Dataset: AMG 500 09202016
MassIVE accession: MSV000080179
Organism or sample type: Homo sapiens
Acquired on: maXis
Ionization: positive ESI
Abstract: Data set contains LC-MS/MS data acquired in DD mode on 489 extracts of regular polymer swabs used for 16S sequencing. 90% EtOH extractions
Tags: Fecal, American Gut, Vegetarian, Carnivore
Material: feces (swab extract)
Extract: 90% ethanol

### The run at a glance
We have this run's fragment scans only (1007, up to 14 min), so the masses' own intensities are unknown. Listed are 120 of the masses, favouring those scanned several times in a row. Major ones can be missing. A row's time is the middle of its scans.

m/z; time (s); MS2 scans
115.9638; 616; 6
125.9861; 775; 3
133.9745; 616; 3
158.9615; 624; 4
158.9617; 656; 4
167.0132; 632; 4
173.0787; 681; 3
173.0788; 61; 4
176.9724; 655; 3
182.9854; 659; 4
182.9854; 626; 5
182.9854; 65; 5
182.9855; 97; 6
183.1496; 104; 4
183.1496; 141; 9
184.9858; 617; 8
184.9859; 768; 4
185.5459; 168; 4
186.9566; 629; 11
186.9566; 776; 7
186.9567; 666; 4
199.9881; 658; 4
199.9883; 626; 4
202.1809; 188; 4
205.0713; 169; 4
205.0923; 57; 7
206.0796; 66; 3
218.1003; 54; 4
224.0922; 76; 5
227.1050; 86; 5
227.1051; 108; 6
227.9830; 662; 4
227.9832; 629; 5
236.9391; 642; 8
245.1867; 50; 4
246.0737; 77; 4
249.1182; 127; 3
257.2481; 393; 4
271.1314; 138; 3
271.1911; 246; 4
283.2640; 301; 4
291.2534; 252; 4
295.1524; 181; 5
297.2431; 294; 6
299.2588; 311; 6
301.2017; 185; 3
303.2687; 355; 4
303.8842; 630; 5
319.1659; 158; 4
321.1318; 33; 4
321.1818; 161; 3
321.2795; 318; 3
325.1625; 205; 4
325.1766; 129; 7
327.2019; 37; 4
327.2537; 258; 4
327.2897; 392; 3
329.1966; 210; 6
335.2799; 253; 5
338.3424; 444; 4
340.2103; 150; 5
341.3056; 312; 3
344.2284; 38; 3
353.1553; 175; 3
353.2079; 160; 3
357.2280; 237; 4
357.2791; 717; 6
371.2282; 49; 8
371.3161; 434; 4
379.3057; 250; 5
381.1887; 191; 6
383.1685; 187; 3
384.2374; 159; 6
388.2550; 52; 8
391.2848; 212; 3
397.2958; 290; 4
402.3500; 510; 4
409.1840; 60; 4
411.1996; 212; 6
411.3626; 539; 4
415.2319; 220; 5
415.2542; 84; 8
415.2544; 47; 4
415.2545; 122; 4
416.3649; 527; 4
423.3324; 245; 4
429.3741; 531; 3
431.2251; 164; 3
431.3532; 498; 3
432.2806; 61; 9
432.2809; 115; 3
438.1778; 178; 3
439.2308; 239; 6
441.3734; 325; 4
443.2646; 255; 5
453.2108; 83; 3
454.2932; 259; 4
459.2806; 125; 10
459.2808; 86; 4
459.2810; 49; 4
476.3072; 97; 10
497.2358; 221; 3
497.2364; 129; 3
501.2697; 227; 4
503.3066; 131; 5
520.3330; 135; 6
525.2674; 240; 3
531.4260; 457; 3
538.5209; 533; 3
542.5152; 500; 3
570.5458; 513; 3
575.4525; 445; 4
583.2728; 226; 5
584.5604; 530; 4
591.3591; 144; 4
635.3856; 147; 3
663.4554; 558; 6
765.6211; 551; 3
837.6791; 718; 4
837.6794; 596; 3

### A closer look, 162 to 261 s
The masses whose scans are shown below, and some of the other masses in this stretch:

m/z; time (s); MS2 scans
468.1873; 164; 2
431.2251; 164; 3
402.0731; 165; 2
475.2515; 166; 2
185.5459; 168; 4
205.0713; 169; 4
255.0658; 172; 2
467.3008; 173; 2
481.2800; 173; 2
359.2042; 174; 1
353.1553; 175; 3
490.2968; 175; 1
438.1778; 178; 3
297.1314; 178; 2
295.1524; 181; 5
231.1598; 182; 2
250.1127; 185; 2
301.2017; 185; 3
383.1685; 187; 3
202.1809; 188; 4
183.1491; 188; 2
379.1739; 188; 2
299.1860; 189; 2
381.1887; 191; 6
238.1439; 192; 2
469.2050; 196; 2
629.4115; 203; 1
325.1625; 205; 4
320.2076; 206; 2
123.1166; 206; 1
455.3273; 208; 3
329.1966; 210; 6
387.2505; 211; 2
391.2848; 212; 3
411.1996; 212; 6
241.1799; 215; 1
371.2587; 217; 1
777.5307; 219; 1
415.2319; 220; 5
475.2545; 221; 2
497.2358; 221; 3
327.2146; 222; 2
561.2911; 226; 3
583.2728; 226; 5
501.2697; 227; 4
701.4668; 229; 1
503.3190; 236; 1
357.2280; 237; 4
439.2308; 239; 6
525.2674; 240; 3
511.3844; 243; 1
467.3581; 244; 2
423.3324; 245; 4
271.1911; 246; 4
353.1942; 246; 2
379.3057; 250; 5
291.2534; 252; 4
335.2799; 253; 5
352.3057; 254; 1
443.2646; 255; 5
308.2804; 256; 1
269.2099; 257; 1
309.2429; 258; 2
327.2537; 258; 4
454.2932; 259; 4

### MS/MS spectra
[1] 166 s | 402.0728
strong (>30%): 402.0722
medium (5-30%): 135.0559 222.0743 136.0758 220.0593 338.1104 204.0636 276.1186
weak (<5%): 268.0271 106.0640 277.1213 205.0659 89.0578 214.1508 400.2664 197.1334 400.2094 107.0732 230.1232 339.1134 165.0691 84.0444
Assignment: Tentatively Cc1c(OCC(F)(F)F)ccnc1CS(=O)(=O)c1nc2ccc(O)cc2[nH]1 (C16H14F3N3O4S, [M+H]+).
Possible structures for C16H14F3N3O4S [M+H]+ (probability):
  Cc1c(OCC(F)(F)F)ccnc1CS(=O)(=O)c1nc2ccc(O)cc2[nH]1, p=65%
  Cc1c(OCC(F)(F)F)cc[n+]([O-])c1CS(=O)(=O)c1nc2ccccc2[nH]1, p=4%
  none of these, p=31%
Assigned peaks:
  84.0444 C4H6NO+
  106.0640 C7H8N+
  338.1104 C16H15F3N3O2+ (O2S lost)
  402.0722 C16H15F3N3O4S+ precursor

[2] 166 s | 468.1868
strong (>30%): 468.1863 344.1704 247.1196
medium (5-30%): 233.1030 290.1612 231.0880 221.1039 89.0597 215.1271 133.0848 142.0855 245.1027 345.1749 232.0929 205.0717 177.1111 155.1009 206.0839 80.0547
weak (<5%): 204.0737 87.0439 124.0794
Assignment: Likely formula C23H25N5O6 ([M+H]+, ion C23H26N5O6+).
Assigned peaks:
  87.0439 C4H7O2+
  142.0855 C7H12NO2+
  205.0717 C9H9N4O2+
  215.1271 C11H19O4+
  221.1039 C10H13N4O2+
  231.0880 C11H11N4O2+
  344.1704 C17H22N5O3+
  468.1863 C23H26N5O6+ precursor

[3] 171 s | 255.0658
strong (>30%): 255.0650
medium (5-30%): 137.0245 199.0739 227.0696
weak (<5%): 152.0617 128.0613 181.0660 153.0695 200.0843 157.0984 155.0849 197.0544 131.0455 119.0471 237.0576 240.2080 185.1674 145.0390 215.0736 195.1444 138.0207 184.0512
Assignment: The ion is C15H11O4+.

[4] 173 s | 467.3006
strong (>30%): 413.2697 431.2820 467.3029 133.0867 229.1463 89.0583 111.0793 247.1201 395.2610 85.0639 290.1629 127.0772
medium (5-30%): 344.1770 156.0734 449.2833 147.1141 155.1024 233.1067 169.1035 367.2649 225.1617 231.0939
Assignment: Neutral losses: 3 H2O to 413.2697. Low-mass fragments fit 133.0867 C6H13O3+.

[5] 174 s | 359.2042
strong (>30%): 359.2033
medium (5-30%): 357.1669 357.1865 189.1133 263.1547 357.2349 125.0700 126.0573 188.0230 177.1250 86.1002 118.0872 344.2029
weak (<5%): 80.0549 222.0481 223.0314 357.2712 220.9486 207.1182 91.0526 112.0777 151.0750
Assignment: Best ion formula, uncertain: C22H31O2S+. A better scan would help confirm this.

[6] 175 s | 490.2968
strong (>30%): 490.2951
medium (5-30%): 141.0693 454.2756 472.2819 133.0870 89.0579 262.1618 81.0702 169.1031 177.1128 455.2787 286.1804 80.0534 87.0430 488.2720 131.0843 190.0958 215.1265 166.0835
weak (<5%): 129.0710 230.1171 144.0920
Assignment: Neutral losses: 2 H2O to 454.2756. Low-mass fragments fit 141.0693 C11H9+, 87.0430 C4H7O2+, 81.0702 C6H9+.

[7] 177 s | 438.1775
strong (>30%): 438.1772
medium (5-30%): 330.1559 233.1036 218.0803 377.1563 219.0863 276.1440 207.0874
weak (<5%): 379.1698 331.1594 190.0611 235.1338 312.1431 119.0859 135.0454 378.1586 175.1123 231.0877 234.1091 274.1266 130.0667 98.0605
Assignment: Likely formula C22H23N5O5 ([M+H]+, ion C22H24N5O5+).
Possible structures for C22H23N5O5 [M+H]+ (probability):
  COc1cc2c(N)nc(N3CCN(C(=O)C4COc5ccccc5O4)CC3)nc2cc1O, p=21%
  COc1cc2nc(N3CCN(C(=O)C4COc5ccccc5O4)CC3)nc(N)c2cc1O, p=17%
  none of these, p=62%
Assigned peaks:
  98.0605 C5H8NO+
  119.0859 C9H11+
  175.1123 C12H15O+
  190.0611 C9H8N3O2+
  207.0874 C9H11N4O2+
  218.0803 C12H12NO3+
  219.0863 C10H11N4O2+
  231.0877 C11H11N4O2+
  233.1036 C11H13N4O2+
  235.1338 C14H19O3+
  276.1440 C13H18N5O2+
  312.1431 C16H18N5O2+
  330.1559 C16H20N5O3+
  438.1772 C22H24N5O5+ precursor

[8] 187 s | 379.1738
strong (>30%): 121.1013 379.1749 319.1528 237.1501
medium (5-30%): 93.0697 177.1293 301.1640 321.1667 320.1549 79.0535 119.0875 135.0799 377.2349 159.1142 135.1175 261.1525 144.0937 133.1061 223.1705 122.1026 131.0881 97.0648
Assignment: Likely formula C18H28O7 ([M+Na]+, ion C18H28NaO7+).
Assigned peaks:
  79.0535 C6H7+
  93.0697 C7H9+
  97.0648 C6H9O+
  121.1013 C9H13+
  135.0799 C9H11O+
  135.1175 C10H15+
  301.1640 C15H25O6+ (C3H3NaO lost)
  321.1667 C16H26NaO5+ (C2H2O2 lost)
  379.1749 C18H28NaO7+ precursor

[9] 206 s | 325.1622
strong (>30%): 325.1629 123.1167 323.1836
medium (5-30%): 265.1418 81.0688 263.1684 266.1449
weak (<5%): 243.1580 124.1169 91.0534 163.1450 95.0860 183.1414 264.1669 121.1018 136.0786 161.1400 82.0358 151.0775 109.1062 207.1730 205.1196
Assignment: Likely formula C15H26O6 ([M+Na]+, ion C15H26NaO6+).
Possible structures for C15H26O6 [M+Na]+ (probability):
  2,2-bis(acetyloxymethyl)heptyl acetate, CCCCCC(COC(C)=O)(COC(C)=O)COC(C)=O, p=8%
  (3,6-diacetyloxy-2,4-dimethylheptyl) acetate, CC(=O)OCC(C)C(OC(C)=O)C(C)CC(C)OC(C)=O, p=8%
  none of these, p=84%
Assigned peaks:
  81.0688 C6H9+
  91.0534 C7H7+
  95.0860 C7H11+
  121.1018 C9H13+
  123.1167 C9H15+
  243.1580 C13H23O4+ (C2H3NaO2 lost)
  325.1629 C15H26NaO6+ precursor

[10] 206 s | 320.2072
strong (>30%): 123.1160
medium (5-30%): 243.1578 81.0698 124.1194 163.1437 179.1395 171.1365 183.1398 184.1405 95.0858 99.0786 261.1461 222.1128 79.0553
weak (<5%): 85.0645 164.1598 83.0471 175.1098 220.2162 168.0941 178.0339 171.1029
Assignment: Comes out with scan 9, and the two masses fit one molecule, C15H26O6, as [M+Na]+ there and [M+NH4]+ here. That would make the ion C15H30NO6+.
Assigned peaks:
  81.0698 C6H9+
  85.0645 C5H9O+
  95.0858 C7H11+
  123.1160 C9H15+
  171.1365 C10H19O2+
  222.1128 C12H16NO3+
  243.1578 C13H23O4+ (C2H7NO2 lost)

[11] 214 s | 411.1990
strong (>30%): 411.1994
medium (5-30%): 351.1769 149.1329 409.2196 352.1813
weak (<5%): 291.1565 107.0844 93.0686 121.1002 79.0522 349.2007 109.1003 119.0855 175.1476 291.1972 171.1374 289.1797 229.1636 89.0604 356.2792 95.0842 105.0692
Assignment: Likely formula C19H32O8 ([M+Na]+, ion C19H32NaO8+).
Assigned peaks:
  89.0604 C4H9O2+
  107.0844 C8H11+
  109.1003 C8H13+
  119.0855 C9H11+
  121.1002 C9H13+
  149.1329 C11H17+
  171.1374 C10H19O2+
  175.1476 C13H19+
  289.1797 C18H25O3+
  291.1565 C15H24NaO4+
  351.1769 C17H28NaO6+ (C2H4O2 lost)
  411.1994 C19H32NaO8+ precursor

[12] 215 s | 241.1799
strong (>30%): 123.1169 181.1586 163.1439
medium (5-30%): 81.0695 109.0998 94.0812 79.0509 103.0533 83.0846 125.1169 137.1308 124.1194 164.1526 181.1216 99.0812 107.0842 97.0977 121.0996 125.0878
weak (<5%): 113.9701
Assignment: The ion is C14H25O3+.
Possible structures for C14H24O3 [M+H]+ (probability):
  (3,6,7-trimethyl-8-oxonon-5-enyl) acetate, CC(=O)OCCC(C)CC=C(C)C(C)C(C)=O, p=10%
  (5-acetyl-3,6-dimethyloct-6-enyl) acetate, CC=C(C)C(CC(C)CCOC(C)=O)C(C)=O, p=6%
  none of these, p=84%
Assigned peaks:
  81.0695 C6H9+
  83.0846 C6H11+
  99.0812 C6H11O+
  103.0533 C8H7+
  107.0842 C8H11+
  123.1169 C9H15+
  181.1216 C11H17O2+ (C3H8O lost)
  181.1586 C12H21O+ (C2H4O2 lost)

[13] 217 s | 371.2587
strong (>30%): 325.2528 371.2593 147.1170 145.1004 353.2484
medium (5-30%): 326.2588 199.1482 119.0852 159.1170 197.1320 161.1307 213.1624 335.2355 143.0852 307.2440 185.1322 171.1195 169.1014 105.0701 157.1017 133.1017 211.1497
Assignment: The ion is C24H35O3+.
Assigned peaks:
  105.0701 C8H9+
  119.0852 C9H11+
  133.1017 C10H13+
  143.0852 C11H11+
  145.1004 C11H13+
  147.1170 C11H15+
  157.1017 C12H13+
  159.1170 C12H15+
  169.1014 C13H13+
  185.1322 C14H17+
  197.1320 C15H17+
  199.1482 C15H19+
  213.1624 C16H21+
  325.2528 C23H33O+ (CH2O2 lost)
  335.2355 C24H31O+ (2 H2O lost)
  353.2484 C24H33O2+ (H2O lost)
  371.2593 C24H35O3+ precursor

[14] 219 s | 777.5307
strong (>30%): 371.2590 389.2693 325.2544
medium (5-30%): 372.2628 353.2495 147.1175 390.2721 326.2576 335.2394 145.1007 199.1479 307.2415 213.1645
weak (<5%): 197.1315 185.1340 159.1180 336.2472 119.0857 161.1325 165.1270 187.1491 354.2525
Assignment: The ion is C48H73O8+. Class: Steroids and steroid derivatives.
Assigned peaks:
  119.0857 C9H11+
  145.1007 C11H13+
  147.1175 C11H15+
  197.1315 C15H17+
  199.1479 C15H19+
  213.1645 C16H21+
  307.2415 C23H31+
  371.2590 C24H35O3+
  389.2693 C24H37O4+

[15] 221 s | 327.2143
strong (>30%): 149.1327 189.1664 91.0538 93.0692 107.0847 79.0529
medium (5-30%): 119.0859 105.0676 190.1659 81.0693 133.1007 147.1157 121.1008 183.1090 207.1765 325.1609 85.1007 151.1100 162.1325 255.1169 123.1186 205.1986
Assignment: Likely formula C18H30O5 ([M+H]+, ion C18H31O5+).
Assigned peaks:
  81.0693 C6H9+
  85.1007 C6H13+
  91.0538 C7H7+
  93.0692 C7H9+
  107.0847 C8H11+
  119.0859 C9H11+
  121.1008 C9H13+
  133.1007 C10H13+
  147.1157 C11H15+
  149.1327 C11H17+

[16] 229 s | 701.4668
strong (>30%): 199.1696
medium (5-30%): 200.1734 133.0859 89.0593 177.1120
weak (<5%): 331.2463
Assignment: The ion is C34H69O14+.
Assigned peaks:
  89.0593 C4H9O2+
  133.0859 C6H13O3+
  177.1120 C8H17O4+
  199.1696 C12H23O2+

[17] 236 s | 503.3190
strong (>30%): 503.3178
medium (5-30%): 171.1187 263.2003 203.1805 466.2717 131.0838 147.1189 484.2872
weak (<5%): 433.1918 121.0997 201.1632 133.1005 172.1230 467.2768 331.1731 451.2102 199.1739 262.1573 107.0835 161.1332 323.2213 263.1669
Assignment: Low-mass fragments fit 161.1332 C12H17+, 133.1005 C10H13+.

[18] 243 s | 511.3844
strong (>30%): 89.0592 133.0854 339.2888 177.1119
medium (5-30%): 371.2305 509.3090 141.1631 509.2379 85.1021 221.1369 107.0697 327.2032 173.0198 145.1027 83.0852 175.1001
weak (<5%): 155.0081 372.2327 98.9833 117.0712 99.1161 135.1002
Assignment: Likely formula C26H54O9 ([M+H]+, ion C26H55O9+). Class: Organooxygen compounds.
Assigned peaks:
  83.0852 C6H11+
  85.1021 C6H13+
  89.0592 C4H9O2+
  99.1161 C7H15+
  107.0697 C4H11O3+
  133.0854 C6H13O3+
  135.1002 C6H15O3+
  141.1631 C10H21+
  177.1119 C8H17O4+
  221.1369 C10H21O5+

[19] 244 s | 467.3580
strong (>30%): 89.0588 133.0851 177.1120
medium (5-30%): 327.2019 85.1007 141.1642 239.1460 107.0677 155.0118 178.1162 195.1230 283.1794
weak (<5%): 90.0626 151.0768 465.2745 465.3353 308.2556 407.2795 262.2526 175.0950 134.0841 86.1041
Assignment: Likely formula C24H50O8 ([M+H]+, ion C24H51O8+). Class: Organooxygen compounds.
Possible structures for C24H50O8 [M+H]+ (probability):
  CCCCCCCCCCOCCOCCOCCOCCOCCOCCOCCO, p=47%
  none of these, p=53%
Assigned peaks:
  85.1007 C6H13+
  89.0588 C4H9O2+
  133.0851 C6H13O3+
  141.1642 C10H21+
  177.1120 C8H17O4+
  195.1230 C8H19O5+
  327.2019 C14H31O8+

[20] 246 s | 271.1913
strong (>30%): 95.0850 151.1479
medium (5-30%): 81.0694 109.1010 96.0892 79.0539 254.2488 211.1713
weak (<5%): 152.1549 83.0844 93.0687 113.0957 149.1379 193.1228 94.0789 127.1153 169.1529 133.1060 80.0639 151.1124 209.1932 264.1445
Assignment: Likely formula C15H26O4 ([M+H]+, ion C15H27O4+).
Possible structures for C15H26O4 [M+H]+ (probability):
  [(Z)-2-acetyloxyundec-5-enyl] acetate, CCCCCC=CCCC(COC(C)=O)OC(C)=O, p=8%
  CC(=O)OCCC1C(C)(C)CCCC1(C)OC(C)=O, p=4%
  CCCCCC=CCC(CCOC(C)=O)OC(C)=O (in silico), p=3%
  none of these, p=85%
Assigned peaks:
  79.0539 C6H7+
  81.0694 C6H9+
  83.0844 C6H11+
  93.0687 C7H9+
  95.0850 C7H11+
  109.1010 C8H13+
  151.1479 C11H19+

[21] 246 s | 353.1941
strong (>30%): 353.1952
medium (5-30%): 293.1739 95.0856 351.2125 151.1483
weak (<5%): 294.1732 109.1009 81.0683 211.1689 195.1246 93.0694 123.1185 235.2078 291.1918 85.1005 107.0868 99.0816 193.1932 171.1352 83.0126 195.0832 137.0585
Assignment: Likely formula C17H30O6 ([M+Na]+, ion C17H30NaO6+).
Possible structures for C17H30O6 [M+Na]+ (probability):
  (3,7-diacetyloxy-2,8-dimethylnonan-5-yl) acetate, CC(=O)OC(CC(OC(C)=O)C(C)C)CC(OC(C)=O)C(C)C, p=11%
  2,2-bis(acetyloxymethyl)nonyl acetate, CCCCCCCC(COC(C)=O)(COC(C)=O)COC(C)=O, p=11%
  none of these, p=78%
Assigned peaks:
  83.0126 C4H3O2+
  85.1005 C6H13+
  93.0694 C7H9+
  95.0856 C7H11+
  109.1009 C8H13+
  151.1483 C11H19+
  211.1689 C13H23O2+
  291.1918 C16H28NaO3+ (CH2O3 lost)
  293.1739 C17H25O4+
  353.1952 C17H30NaO6+ precursor

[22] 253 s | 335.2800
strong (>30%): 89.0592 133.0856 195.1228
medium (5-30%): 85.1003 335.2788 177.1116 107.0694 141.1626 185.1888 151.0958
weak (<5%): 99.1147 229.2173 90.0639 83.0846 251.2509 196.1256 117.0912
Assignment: Tentatively 2-[2-[2-(2-decoxyethoxy)ethoxy]ethoxy]ethanol, CCCCCCCCCCOCCOCCOCCOCCO or a related isomer (C18H38O5, [M+H]+). Class: Organooxygen compounds.
Assigned peaks:
  85.1003 C6H13+
  107.0694 C4H11O3+
  141.1626 C10H21+
  151.0958 C6H15O4+
  185.1888 C12H25O+
  195.1228 C8H19O5+
  229.2173 C14H29O2+
  335.2788 C18H39O5+ precursor

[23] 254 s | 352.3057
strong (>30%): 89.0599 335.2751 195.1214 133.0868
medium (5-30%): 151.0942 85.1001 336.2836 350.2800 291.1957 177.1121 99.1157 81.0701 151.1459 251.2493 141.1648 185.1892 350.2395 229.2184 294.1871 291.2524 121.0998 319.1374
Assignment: Comes out with scan 22, and the two masses fit one molecule, C18H38O5, as [M+H]+ there and [M+NH4]+ here. That would make the ion C18H42NO5+.

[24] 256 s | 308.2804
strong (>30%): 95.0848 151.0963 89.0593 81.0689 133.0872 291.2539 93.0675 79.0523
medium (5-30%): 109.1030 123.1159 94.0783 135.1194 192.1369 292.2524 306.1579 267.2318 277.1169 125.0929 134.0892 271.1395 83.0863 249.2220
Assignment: Best ion formula, uncertain: C16H38NO4+. This ion alone may not settle the call.
Assigned peaks:
  81.0689 C6H9+
  83.0863 C6H11+
  95.0848 C7H11+
  123.1159 C9H15+
  151.0963 C6H15O4+
  291.2539 C16H35O4+ (NH3 lost)

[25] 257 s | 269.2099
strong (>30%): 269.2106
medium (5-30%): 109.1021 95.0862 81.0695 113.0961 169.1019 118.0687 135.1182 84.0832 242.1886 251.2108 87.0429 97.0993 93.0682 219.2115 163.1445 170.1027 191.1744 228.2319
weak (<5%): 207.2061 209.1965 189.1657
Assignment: Best ion formula, uncertain: C16H29O3+. A better scan would help confirm this.

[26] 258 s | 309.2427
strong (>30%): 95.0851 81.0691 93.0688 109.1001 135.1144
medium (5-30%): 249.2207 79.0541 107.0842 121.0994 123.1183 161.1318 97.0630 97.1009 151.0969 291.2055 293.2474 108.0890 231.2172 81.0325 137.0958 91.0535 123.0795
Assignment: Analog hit: Avocadene 2-acetate | C=CCCCCCCCCCCCC(O)CC(CO)OC(C)=O | [M+H-H2O]+ | delta -2.0157 | -H2. 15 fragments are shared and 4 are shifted. That gives C19H33O3+. The scaffold is a hypothesis.
Assigned peaks:
  79.0541 C6H7+
  81.0691 C6H9+
  91.0535 C7H7+
  93.0688 C7H9+
  95.0851 C7H11+
  109.1001 C8H13+
  161.1318 C12H17+
  249.2207 C17H29O+ (C2H4O2 lost)

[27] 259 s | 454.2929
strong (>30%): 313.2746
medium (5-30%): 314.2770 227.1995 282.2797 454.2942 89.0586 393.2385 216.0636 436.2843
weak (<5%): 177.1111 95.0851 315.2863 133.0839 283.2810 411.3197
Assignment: Fragments are those of a lysophosphatidylethanolamine. Mass fits LPE 16:0, C21H44NO7P, as [M+H]+.
Assigned peaks:
  89.0586 C4H9O2+
  216.0636 C5H15NO6P+
  227.1995 C14H27O2+
  282.2797 C18H36NO+
  313.2746 C19H37O3+
  393.2385 C19H38O6P+ (C2H7NO lost)
  436.2843 C21H43NO6P+ (H2O lost)
  454.2942 C21H45NO7P+ precursor

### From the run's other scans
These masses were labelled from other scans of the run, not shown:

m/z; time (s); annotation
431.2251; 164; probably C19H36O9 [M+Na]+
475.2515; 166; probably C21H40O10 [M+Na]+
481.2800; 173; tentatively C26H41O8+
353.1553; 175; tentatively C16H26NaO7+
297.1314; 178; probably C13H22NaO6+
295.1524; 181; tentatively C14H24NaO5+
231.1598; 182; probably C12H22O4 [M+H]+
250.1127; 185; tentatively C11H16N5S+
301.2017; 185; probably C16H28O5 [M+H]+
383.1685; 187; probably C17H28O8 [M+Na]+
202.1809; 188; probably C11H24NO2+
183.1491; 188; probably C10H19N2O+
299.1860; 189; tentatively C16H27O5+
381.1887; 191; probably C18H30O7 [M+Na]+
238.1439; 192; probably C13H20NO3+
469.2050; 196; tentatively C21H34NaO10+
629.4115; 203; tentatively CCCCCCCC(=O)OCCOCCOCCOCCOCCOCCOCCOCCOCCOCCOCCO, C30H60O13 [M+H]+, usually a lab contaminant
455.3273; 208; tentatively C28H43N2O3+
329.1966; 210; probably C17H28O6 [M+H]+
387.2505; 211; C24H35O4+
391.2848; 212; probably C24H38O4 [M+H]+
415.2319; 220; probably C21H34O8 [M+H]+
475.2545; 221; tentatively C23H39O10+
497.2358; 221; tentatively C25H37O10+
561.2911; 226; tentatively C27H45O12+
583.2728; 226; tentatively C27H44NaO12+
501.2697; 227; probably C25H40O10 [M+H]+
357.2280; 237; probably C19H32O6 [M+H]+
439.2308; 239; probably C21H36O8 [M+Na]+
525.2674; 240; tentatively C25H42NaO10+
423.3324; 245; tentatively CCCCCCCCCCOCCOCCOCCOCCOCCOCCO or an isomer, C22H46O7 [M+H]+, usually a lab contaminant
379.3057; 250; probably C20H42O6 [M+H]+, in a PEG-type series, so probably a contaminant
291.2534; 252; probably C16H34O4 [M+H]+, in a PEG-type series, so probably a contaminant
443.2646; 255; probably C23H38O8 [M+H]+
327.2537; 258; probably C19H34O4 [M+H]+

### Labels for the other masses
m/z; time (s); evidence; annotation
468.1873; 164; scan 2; probably C23H25N5O6 [M+H]+
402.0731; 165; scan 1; tentatively Cc1c(OCC(F)(F)F)ccnc1CS(=O)(=O)c1nc2ccc(O)cc2[nH]1, C16H14F3N3O4S [M+H]+
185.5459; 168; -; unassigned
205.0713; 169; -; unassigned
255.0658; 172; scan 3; probably C15H11O4+
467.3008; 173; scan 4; unassigned
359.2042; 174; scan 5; tentatively C22H31O2S+
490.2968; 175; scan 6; unassigned
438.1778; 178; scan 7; probably C22H23N5O5 [M+H]+
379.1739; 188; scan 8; probably C18H28O7 [M+Na]+
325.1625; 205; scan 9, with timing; probably [M+Na]+ of the molecule that gives 320.2076 (C15H26O6)
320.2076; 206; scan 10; probably C15H26O6 [M+NH4]+
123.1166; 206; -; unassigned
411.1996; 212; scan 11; probably C19H32O8 [M+Na]+
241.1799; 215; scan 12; C14H25O3+
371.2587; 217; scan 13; C24H35O3+
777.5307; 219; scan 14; C48H73O8+
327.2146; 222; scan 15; probably C18H30O5 [M+H]+
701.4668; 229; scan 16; C34H69O14+
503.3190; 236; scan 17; unassigned
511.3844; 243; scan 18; probably C26H54O9 [M+H]+, in a PEG-type series, so probably a contaminant
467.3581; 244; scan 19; probably C24H50O8 [M+H]+, in a PEG-type series, so probably a contaminant
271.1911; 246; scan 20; probably C15H26O4 [M+H]+
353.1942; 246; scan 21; probably C17H30O6 [M+Na]+
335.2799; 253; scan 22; tentatively 2-[2-[2-(2-decoxyethoxy)ethoxy]ethoxy]ethanol or an isomer, C18H38O5 [M+H]+, usually a lab contaminant
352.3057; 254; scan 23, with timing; probably [M+NH4]+ of the molecule that gives 335.2799 (C18H38O5), usually a lab contaminant
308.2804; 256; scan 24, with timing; probably [M+NH4]+ of the molecule that gives 291.2534 (C16H34O4), in a PEG-type series, so probably a contaminant
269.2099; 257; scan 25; tentatively C16H29O3+
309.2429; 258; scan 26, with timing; probably [M+H-H2O]+ of the molecule that gives 327.2537 (C19H34O4)
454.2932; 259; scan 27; LPE 16:0, C21H44NO7P [M+H]+

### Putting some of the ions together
- At 206 s, 2 masses probably come from one molecule, C15H26O6: 320.2076 [M+NH4]+ and 325.1625 [M+Na]+.
- At 252 s, 2 masses probably come from one molecule, C16H34O4, in a PEG-type series, so probably a contaminant: 291.2534 [M+H]+ and 308.2804 [M+NH4]+.
- At 253 s, 2 masses probably come from one molecule, tentatively 2-[2-[2-(2-decoxyethoxy)ethoxy]ethoxy]ethanol or an isomer (C18H38O5), usually a lab contaminant: 335.2799 [M+H]+ and 352.3057 [M+NH4]+.
- At 258 s, 2 masses probably come from one molecule, C19H34O4: 327.2537 [M+H]+ and 309.2429 [M+H-H2O]+.